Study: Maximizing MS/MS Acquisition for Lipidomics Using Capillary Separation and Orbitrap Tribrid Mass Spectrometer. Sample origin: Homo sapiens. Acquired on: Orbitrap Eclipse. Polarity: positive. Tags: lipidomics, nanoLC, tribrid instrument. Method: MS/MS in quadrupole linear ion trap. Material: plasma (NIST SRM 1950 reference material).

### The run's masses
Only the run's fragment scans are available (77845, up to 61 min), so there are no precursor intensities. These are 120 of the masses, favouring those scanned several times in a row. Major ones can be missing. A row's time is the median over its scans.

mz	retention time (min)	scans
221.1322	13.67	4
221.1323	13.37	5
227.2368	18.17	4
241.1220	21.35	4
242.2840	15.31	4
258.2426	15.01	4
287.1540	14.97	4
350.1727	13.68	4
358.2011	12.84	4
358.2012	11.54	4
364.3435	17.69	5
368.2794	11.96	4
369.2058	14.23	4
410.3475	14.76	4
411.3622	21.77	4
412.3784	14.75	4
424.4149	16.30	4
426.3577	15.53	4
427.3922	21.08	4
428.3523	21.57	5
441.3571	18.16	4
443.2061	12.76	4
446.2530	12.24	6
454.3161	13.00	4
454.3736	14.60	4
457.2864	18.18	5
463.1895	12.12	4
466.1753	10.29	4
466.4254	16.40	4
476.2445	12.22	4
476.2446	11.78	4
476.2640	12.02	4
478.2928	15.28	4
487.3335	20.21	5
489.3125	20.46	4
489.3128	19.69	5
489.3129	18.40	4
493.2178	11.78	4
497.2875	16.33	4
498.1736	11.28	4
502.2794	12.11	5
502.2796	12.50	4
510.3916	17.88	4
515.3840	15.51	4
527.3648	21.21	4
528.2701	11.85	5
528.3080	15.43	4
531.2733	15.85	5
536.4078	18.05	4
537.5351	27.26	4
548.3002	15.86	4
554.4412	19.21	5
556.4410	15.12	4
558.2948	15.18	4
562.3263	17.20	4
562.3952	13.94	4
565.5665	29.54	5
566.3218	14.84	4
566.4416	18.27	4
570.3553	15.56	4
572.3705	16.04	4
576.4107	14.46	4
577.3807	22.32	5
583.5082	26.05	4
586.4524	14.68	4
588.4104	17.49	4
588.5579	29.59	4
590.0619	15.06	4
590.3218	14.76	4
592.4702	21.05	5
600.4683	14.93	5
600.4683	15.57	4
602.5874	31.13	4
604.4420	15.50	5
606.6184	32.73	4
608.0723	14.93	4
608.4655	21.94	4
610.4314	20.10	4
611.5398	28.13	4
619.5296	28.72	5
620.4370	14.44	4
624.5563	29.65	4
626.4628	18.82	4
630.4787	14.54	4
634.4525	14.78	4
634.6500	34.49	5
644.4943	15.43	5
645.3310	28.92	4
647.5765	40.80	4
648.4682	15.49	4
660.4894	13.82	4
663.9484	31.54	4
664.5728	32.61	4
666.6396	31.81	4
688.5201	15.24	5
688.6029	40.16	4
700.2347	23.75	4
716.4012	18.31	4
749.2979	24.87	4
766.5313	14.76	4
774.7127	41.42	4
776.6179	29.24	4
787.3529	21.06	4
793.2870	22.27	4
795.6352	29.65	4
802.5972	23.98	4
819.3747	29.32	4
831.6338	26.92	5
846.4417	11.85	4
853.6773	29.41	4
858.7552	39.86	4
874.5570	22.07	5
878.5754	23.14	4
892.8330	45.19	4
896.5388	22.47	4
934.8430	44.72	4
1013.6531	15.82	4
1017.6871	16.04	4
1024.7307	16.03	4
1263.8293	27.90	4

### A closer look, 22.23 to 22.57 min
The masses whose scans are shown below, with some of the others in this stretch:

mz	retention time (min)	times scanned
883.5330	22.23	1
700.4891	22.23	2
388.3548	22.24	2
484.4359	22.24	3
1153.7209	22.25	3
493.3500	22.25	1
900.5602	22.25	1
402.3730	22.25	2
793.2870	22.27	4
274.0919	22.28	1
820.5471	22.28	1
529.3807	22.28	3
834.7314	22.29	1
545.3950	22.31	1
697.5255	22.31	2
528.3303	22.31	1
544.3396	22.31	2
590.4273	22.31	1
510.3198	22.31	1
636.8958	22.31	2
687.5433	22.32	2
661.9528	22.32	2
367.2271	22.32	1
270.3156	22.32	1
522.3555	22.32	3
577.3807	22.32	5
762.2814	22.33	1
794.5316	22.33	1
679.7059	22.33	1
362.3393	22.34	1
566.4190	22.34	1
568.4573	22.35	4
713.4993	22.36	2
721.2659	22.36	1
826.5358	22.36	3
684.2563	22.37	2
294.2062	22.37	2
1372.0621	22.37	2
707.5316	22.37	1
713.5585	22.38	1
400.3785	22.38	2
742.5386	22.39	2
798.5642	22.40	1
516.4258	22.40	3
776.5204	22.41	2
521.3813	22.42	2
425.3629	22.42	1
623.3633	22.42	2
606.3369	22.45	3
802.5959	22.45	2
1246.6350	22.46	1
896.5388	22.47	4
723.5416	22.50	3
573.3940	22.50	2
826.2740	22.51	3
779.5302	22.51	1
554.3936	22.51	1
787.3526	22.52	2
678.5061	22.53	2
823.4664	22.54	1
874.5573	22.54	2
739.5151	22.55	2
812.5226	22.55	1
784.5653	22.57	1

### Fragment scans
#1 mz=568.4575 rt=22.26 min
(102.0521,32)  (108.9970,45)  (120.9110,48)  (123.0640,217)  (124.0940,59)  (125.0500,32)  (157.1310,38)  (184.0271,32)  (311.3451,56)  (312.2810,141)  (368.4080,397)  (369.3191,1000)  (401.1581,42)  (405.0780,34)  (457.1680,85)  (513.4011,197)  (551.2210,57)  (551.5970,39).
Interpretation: Ion formula probably C33H62NO6+.

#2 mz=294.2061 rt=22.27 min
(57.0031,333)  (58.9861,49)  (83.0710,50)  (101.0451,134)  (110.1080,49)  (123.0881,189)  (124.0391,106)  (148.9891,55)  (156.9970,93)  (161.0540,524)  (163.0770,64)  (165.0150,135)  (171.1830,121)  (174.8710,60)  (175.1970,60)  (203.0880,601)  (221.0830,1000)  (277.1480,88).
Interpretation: Ion formula probably C17H28NO3+. Much of the strong signal is not assigned to this ion.

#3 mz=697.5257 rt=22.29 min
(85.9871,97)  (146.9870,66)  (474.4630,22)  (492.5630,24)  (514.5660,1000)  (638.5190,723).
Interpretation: Likely inorganic or metal-containing ion. Estimated probability 0.65.

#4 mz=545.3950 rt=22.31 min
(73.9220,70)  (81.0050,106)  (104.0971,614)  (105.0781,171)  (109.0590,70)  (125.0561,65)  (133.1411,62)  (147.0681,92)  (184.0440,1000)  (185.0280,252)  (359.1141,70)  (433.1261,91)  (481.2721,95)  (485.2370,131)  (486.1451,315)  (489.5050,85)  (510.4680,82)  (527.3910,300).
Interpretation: Ion formula probably C32H53N2O5+. Much of the strong signal is not assigned to this ion.

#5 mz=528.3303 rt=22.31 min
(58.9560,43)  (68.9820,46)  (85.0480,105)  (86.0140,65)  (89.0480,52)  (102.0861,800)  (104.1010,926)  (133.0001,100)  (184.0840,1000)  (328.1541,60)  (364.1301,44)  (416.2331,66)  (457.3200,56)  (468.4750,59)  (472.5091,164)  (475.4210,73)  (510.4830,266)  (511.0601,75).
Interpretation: Ion formula probably C24H51NO9P+. This ion alone may not settle the call. Much of the strong signal is not assigned to this ion.

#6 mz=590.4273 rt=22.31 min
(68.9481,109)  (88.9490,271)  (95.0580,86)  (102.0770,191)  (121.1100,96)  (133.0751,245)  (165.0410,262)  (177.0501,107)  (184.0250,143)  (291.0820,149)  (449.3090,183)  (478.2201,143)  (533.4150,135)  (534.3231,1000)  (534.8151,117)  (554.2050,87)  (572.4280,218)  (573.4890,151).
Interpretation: Unknown.

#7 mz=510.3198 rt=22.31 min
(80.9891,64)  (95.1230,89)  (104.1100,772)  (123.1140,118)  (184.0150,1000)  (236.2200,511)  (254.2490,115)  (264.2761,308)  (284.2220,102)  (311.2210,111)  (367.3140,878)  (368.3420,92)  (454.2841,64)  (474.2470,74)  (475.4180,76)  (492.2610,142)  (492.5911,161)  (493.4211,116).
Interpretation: Ion formula probably C24H49NO8P+.

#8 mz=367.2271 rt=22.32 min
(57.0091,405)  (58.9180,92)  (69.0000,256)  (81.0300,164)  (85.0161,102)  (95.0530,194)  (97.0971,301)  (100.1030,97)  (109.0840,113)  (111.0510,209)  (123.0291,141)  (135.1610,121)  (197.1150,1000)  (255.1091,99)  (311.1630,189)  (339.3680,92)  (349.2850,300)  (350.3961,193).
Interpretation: Losses from the precursor: C4H8 to 311.1630.

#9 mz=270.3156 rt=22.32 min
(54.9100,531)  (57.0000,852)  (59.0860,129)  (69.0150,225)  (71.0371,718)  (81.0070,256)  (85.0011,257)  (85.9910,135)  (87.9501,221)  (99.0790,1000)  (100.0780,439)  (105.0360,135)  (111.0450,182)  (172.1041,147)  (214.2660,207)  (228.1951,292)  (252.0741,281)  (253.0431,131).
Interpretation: Ion formula probably C18H40N+. Much of the strong signal is not assigned to this ion.

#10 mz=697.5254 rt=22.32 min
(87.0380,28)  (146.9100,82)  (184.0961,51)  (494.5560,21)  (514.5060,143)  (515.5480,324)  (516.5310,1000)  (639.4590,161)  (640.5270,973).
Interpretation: Likely inorganic or metal-containing ion. Estimated probability 0.65.

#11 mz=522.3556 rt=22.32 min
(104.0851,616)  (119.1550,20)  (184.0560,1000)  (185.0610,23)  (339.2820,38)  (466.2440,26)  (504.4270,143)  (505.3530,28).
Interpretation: Ion formula C26H53NO7P+; adduct and structure open. This scan alone may not settle the call.

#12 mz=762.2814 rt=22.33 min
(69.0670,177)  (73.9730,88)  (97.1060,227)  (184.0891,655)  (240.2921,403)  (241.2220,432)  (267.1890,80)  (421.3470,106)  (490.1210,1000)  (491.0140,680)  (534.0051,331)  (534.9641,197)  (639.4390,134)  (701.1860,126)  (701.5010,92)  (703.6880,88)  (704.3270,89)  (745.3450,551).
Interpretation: Ion formula probably C33H48NO19+. Much of the strong signal is not assigned to this ion.

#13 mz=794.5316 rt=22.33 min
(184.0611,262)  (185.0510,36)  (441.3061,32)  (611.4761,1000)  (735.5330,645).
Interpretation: Likely the lipid PC 34:3;O (C42H78NO9P, [M+Na]+). This scan alone may not settle the call. Estimated probability 0.83.

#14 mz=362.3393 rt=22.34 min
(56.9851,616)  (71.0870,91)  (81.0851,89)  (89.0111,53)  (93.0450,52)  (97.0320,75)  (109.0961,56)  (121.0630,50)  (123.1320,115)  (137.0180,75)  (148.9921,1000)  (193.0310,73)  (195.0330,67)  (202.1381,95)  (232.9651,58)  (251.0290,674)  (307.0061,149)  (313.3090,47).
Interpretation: Ion formula probably C22H45NNaO+. This ion alone may not settle the call. Much of the strong signal is not assigned to this ion.

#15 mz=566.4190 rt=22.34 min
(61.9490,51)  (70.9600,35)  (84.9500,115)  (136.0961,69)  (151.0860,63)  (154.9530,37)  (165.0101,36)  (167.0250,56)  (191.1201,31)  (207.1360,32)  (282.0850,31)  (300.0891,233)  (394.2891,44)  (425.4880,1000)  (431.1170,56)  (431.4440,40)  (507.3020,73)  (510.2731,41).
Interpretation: Ion formula probably C29H61NO7P+. Much of the strong signal is not assigned to this ion.

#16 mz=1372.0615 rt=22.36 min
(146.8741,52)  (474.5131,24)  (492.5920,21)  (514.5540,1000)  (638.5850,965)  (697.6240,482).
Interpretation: Ion formula probably C74H150N4NaO12P2+. This ion alone may not settle the call. Much of the strong signal is not assigned to this ion.

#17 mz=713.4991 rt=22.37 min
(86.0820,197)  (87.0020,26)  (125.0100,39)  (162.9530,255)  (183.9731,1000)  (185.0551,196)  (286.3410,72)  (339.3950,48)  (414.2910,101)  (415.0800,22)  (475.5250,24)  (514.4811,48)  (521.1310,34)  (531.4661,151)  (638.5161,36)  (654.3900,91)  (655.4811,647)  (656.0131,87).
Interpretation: Ion formula probably C37H75KN2O6P+. This scan alone may not settle the call.

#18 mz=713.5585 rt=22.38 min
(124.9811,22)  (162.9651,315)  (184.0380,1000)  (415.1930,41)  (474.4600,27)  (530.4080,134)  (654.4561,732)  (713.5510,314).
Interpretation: Likely the lipid SM 35:3;O2 (C40H77N2O6P, [M+H]+). This scan alone may not settle the call. Estimated probability 0.71.
Peaks: m/z 162.9651 C3H2NO5P+•; m/z 184.0380 C11H6NO2+; m/z 713.5510 C40H78N2O6P+ precursor

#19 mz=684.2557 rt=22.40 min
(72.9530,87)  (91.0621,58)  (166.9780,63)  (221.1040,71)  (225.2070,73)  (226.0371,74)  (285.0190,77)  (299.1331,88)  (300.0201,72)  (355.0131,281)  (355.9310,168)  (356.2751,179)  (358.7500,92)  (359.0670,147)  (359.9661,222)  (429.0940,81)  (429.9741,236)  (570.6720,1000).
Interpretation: Likely siloxane background ion. This scan alone may not settle the call. Estimated probability 0.93.

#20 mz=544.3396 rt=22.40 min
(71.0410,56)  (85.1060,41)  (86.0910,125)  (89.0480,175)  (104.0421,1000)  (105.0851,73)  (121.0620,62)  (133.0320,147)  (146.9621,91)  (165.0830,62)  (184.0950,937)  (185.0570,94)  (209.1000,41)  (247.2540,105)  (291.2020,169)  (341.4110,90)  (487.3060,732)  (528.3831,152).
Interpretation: Ion formula probably C26H52NNaO7P+. This ion alone may not settle the call.

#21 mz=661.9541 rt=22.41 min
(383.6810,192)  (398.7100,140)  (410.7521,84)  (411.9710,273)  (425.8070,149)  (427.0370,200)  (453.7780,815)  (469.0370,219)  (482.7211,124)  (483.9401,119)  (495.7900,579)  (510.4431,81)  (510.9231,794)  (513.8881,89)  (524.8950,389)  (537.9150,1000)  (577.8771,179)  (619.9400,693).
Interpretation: Likely inorganic or metal-containing ion. Estimated probability 0.65.

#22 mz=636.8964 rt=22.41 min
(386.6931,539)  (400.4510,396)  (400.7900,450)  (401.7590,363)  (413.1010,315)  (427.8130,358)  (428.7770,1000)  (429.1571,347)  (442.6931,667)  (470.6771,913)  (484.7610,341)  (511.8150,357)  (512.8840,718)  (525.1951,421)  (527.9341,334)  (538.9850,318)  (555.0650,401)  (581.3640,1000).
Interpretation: Likely inorganic or metal-containing ion. Estimated probability 0.65.

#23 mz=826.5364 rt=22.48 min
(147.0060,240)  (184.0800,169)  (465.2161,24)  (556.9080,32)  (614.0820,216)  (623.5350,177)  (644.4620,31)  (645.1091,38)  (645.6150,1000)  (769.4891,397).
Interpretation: Ion formula C46H78NNaO8P+; adduct and structure open. This scan alone may not settle the call. Much of the strong signal is not assigned to this ion.

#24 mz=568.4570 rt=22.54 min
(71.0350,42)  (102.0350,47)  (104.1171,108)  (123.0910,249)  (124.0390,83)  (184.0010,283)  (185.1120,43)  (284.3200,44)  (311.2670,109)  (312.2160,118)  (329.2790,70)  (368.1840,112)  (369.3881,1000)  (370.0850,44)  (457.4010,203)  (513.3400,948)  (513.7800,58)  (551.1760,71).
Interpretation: No confident match or formula.

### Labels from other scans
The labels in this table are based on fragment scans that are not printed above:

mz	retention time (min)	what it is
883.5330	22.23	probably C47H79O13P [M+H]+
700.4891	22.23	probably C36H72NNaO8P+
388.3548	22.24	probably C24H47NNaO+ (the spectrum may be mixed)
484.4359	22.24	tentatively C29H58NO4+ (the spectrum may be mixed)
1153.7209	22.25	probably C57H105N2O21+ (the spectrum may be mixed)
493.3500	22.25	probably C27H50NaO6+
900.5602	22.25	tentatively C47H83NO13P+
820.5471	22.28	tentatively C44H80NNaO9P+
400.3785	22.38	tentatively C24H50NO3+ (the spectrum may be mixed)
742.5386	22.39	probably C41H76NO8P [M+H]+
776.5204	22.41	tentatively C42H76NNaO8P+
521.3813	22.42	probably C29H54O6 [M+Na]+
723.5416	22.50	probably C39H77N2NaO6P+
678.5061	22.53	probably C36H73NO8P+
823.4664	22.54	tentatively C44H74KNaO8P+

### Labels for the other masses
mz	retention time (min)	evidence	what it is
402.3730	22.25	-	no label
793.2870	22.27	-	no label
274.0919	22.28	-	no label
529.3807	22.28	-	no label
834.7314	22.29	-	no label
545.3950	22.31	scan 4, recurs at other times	tentatively C32H53N2O5+ (the spectrum may be mixed) (perhaps background, or a peak's tail)
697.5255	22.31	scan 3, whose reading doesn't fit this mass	no label
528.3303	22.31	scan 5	tentatively C24H51NO9P+ (the spectrum may be mixed)
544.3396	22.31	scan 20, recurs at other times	tentatively C26H52NNaO7P+ (perhaps background, or a peak's tail)
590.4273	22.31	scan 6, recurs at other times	no label (perhaps background, or a peak's tail)
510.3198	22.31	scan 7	tentatively C24H49NO8P+
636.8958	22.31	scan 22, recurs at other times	probably an inorganic or metal-containing ion (perhaps background, or a peak's tail)
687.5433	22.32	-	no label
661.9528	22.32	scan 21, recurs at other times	probably an inorganic or metal-containing ion (perhaps background, or a peak's tail)
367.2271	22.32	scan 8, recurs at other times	no label (perhaps background, or a peak's tail)
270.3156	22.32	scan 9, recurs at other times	tentatively C18H40N+ (the spectrum may be mixed) (perhaps background, or a peak's tail)
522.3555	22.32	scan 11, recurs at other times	probably C26H53NO7P+ (perhaps background, or a peak's tail)
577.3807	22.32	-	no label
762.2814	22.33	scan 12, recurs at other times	tentatively C33H48NO19+ (the spectrum may be mixed) (perhaps background, or a peak's tail)
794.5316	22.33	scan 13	likely PC 34:3;O, C42H78NO9P [M+Na]+
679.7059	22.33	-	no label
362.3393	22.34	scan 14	tentatively C22H45NNaO+ (the spectrum may be mixed)
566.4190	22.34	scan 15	tentatively C29H61NO7P+ (the spectrum may be mixed)
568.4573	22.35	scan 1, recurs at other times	tentatively C33H62NO6+ (perhaps background, or a peak's tail)
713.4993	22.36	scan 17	tentatively C37H75KN2O6P+
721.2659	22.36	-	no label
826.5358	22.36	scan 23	probably C46H78NNaO8P+ (the spectrum may be mixed)
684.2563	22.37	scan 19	probably a siloxane background ion
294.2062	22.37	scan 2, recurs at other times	tentatively C17H28NO3+ (the spectrum may be mixed) (perhaps background, or a peak's tail)
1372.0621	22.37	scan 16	tentatively C74H150N4NaO12P2+ (the spectrum may be mixed)
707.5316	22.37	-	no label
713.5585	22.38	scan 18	likely SM 35:3;O2, C40H77N2O6P [M+H]+
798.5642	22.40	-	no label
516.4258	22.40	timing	probably [M+NH4]+ of the molecule that gives 521.3813 (C29H54O6)
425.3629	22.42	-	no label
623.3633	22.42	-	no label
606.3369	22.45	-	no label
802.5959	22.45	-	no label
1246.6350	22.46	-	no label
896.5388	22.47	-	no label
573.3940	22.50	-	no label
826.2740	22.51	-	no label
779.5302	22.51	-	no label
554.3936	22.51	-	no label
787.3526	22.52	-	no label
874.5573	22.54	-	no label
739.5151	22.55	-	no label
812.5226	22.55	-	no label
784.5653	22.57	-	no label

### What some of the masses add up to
- At 22.42 min, 2 masses probably come from one molecule, C29H54O6: 521.3813 [M+Na]+ and 516.4258 [M+NH4]+.